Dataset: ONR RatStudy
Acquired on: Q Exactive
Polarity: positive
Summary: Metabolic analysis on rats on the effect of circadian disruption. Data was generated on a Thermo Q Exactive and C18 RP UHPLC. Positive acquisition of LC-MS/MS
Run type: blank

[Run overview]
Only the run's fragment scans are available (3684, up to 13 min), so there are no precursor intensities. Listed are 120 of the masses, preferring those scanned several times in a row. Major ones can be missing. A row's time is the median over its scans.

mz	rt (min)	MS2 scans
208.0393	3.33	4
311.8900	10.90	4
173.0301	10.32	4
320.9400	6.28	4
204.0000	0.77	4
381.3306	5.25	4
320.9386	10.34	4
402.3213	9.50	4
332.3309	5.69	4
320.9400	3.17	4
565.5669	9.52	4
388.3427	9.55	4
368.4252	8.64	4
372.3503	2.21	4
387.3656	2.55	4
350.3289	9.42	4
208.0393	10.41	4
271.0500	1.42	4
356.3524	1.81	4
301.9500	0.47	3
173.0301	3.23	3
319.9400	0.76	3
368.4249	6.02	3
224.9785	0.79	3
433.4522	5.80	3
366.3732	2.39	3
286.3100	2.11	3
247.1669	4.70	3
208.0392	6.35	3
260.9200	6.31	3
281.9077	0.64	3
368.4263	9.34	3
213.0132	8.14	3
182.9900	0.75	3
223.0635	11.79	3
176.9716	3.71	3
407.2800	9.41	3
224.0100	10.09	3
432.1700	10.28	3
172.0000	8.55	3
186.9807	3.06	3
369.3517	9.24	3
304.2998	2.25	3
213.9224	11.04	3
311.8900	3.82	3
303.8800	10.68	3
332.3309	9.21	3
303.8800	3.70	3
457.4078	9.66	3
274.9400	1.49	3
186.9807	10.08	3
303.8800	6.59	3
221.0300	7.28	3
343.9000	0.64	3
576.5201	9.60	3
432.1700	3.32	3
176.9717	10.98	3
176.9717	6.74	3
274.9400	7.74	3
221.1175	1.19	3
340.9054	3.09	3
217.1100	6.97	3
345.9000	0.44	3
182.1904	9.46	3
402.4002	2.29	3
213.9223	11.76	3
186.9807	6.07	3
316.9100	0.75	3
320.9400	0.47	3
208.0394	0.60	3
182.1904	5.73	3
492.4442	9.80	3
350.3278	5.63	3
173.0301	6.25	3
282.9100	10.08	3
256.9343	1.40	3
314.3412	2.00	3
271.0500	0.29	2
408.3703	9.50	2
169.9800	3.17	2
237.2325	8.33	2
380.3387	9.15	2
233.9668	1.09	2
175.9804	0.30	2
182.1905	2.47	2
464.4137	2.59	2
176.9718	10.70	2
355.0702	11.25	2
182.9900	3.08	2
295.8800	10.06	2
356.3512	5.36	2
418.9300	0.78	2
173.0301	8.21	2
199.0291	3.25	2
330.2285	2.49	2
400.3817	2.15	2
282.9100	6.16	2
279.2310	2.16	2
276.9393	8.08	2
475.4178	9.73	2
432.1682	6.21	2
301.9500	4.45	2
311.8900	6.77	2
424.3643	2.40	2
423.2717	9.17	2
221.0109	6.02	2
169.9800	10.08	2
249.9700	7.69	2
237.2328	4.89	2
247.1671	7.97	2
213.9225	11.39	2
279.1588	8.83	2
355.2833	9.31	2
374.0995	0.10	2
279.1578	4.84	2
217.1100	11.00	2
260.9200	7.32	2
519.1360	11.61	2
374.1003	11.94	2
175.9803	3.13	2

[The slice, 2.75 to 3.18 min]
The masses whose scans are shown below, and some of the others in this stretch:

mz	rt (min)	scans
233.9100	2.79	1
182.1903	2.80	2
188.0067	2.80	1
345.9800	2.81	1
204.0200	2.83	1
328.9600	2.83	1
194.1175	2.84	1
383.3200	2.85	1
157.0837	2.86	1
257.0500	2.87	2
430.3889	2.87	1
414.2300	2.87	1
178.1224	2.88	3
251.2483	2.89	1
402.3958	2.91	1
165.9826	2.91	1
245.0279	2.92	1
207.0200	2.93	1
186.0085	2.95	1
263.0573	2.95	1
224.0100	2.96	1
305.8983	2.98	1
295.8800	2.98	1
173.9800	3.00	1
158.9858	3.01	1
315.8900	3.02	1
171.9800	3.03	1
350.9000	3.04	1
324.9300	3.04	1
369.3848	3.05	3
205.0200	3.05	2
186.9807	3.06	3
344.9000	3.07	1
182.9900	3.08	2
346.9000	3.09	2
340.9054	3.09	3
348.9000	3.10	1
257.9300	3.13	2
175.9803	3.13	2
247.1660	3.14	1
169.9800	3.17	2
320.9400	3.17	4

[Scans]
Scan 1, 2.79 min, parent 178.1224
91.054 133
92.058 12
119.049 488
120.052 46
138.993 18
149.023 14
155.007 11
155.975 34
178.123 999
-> Ion formula C11H16NO+; adduct and structure open.
Assigned peaks:
91.054 = C7H7+ (C4H9NO lost)
119.049 = C8H7O+ (C3H9N lost)
178.123 = precursor

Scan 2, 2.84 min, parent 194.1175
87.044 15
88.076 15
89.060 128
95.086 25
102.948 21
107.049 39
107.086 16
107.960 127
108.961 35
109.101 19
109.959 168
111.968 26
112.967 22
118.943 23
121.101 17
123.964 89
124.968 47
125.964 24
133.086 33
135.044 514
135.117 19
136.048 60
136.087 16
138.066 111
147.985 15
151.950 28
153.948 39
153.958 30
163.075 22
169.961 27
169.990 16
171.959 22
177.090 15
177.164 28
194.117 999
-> Ion formula C11H16NO2+; adduct and structure open.
Assigned peaks:
95.086 = C7H11+ (C4H5NO2 lost)
107.049 = C7H7O+ (C4H9NO lost)
135.044 = C8H7O2+ (C3H9N lost)
163.075 = C10H11O2+ (CH5N lost)
194.117 = precursor

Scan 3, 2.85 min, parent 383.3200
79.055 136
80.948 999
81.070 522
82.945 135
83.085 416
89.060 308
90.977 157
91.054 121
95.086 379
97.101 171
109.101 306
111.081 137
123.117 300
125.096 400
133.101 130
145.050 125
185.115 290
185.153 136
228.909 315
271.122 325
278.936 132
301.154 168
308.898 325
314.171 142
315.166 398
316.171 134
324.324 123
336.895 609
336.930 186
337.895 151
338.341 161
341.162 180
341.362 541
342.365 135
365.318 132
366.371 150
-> No confident formula. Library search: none.

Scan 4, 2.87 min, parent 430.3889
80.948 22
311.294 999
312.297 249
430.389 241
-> [M]+ of C25H52NO4; a weak lead is bis(2-hydroxyethyl)-methyl-(2-octadecanoyloxyethyl)azanium, CCCCCCCCCCCCCCCCCC(=O)OCC[N+](C)(CCO)CCO or something close to it.
Assigned peaks:
311.294 = C20H39O2+ (C5H13NO2 lost)
430.389 = precursor
Possible structures (probability):
bis(2-hydroxyethyl)-methyl-(2-octadecanoyloxyethyl)azanium, CCCCCCCCCCCCCCCCCC(=O)OCC[N+](C)(CCO)CCO as [M]+ 0.37
2-(2-prop-2-enoxyethoxy)ethyl octadecanoate, C=CCOCCOCCOC(=O)CCCCCCCCCCCCCCCCC as [M+NH4]+ 0.04
2-[2-[2-(methylamino)ethoxy]ethoxy]ethyl octadecanoate, CCCCCCCCCCCCCCCCCC(=O)OCCOCCOCCNC as [M+H]+ 0.03
something else 0.56

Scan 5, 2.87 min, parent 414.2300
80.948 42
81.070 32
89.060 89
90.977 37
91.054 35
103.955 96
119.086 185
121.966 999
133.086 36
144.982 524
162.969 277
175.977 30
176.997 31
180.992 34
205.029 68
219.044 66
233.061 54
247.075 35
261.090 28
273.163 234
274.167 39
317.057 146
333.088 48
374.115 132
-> No confident formula. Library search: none.

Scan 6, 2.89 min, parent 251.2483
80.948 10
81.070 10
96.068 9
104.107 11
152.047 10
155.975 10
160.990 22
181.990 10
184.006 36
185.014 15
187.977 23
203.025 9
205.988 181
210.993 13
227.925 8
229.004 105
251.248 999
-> No confident formula. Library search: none.

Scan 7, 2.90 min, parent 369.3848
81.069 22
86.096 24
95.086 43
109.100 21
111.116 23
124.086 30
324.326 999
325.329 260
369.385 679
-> [M+H]+ of C23H48N2O; a weak lead is Stearamidopropyl dimethylamine, CCCCCCCCCCCCCCCCCC(=O)NCCCN(C)C or something close to it.
Assigned peaks:
95.086 = C7H11+
324.326 = C21H42NO+ (C2H7N lost)
369.385 = precursor
Possible structures for C23H48N2O [M+H]+ (probability):
Stearamidopropyl dimethylamine, CCCCCCCCCCCCCCCCCC(=O)NCCCN(C)C 0.45
N-[3-(dimethylamino)propyl]-16-methylheptadecanamide, CC(C)CCCCCCCCCCCCCCC(=O)NCCCN(C)C 0.03
something else 0.52

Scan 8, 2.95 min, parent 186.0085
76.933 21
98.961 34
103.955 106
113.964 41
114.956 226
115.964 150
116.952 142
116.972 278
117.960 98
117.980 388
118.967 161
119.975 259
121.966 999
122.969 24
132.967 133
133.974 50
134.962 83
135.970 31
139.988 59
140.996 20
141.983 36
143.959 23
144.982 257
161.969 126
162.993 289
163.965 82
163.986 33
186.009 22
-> Likely inorganic or metal-containing ion.

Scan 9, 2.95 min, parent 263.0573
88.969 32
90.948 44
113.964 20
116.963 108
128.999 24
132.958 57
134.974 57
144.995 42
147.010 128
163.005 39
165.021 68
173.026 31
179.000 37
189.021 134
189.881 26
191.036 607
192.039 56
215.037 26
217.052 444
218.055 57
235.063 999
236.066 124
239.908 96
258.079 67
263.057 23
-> Neutral losses: CO to 235.063, CH2O2 to 217.052. Ranked ion formulas (unconfirmed): C10H15O6S+ 0.69. The first would be C10H14O6S as [M+H]+. Under C10H15O6S+: assigned ions: 235.063 C9H15O5S+, 217.052 C9H13O4S+, 191.036 C7H11O4S+, 189.021 C7H9O4S+, 165.021 C5H9O4S+, 147.010 C5H7O3S+, 144.995 C5H5O3S+, 134.974 C3H3O4S+, 132.958 C3HO4S+, 116.963 C3HO3S+. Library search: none.

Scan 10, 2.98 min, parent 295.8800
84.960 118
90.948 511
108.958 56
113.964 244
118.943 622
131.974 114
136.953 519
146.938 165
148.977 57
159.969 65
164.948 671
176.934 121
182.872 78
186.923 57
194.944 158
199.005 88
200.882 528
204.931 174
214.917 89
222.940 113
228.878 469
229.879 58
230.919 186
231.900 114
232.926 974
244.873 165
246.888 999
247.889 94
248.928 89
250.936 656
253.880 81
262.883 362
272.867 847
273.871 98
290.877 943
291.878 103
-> Likely inorganic or metal-containing ion.

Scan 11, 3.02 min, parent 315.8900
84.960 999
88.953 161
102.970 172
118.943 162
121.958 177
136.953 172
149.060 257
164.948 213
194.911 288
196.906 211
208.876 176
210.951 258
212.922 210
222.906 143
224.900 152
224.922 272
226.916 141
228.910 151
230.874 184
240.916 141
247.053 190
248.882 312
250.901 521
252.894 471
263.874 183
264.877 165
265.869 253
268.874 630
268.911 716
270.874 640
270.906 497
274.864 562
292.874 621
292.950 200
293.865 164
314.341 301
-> Likely inorganic or metal-containing ion.

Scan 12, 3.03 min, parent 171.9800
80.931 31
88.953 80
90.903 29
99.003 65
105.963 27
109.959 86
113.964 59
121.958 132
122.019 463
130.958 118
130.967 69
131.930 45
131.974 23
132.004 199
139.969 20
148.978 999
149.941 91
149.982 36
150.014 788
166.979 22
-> Likely inorganic or metal-containing ion.

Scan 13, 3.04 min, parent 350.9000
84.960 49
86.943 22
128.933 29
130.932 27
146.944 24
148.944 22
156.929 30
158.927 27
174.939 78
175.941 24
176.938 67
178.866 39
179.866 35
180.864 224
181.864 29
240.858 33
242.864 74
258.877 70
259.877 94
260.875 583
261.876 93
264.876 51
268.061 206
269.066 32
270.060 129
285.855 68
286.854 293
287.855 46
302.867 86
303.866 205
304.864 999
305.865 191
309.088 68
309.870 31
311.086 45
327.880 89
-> Likely inorganic or metal-containing ion.

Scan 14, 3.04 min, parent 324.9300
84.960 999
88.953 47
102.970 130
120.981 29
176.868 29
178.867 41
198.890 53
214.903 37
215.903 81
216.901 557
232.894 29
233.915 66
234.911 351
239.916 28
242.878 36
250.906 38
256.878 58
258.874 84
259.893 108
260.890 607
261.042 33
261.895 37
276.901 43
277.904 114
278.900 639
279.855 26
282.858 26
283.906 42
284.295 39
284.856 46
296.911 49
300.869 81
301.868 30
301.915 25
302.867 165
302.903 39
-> Likely inorganic or metal-containing ion.

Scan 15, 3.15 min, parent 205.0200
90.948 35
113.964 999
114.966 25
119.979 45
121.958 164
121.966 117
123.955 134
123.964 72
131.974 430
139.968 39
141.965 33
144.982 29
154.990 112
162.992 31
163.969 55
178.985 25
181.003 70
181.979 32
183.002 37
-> Likely inorganic or metal-containing ion.

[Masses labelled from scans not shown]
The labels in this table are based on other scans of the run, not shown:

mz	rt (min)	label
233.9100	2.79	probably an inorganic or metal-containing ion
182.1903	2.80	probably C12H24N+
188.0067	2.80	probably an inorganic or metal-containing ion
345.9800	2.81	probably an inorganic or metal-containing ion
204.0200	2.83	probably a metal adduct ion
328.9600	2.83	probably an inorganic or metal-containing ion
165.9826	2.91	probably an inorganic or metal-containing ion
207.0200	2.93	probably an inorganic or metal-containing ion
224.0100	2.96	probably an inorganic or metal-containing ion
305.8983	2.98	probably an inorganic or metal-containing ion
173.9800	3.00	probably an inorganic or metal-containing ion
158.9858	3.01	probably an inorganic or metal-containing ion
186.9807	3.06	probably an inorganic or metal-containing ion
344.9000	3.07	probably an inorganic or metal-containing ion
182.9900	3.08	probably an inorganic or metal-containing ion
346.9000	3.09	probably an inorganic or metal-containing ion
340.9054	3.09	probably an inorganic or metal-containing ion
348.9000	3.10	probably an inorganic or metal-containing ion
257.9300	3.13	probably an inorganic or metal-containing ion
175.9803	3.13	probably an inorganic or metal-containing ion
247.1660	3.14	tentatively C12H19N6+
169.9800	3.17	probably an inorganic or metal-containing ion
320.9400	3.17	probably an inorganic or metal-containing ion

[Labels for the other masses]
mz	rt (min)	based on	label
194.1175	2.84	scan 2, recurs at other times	C11H16NO2+ (perhaps background, or a peak's tail)
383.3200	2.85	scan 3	unknown
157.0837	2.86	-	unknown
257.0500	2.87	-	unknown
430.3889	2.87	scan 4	tentatively bis(2-hydroxyethyl)-methyl-(2-octadecanoyloxyethyl)azanium or an isomer, C25H52NO4 [M]+, usually a lab contaminant
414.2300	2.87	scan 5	unknown
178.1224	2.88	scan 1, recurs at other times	C11H16NO+ (perhaps background, or a peak's tail)
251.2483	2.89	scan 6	unknown
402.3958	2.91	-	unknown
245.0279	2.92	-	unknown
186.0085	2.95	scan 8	probably an inorganic or metal-containing ion
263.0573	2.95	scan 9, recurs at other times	unknown (perhaps background, or a peak's tail)
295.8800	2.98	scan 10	probably an inorganic or metal-containing ion
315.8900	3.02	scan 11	probably an inorganic or metal-containing ion
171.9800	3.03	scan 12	probably an inorganic or metal-containing ion
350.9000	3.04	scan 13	probably an inorganic or metal-containing ion
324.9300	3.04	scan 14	probably an inorganic or metal-containing ion
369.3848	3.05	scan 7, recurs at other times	tentatively Stearamidopropyl dimethylamine or an isomer, C23H48N2O [M+H]+, usually a lab contaminant (perhaps background, or a peak's tail)
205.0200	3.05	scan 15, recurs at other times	probably an inorganic or metal-containing ion (perhaps background, or a peak's tail)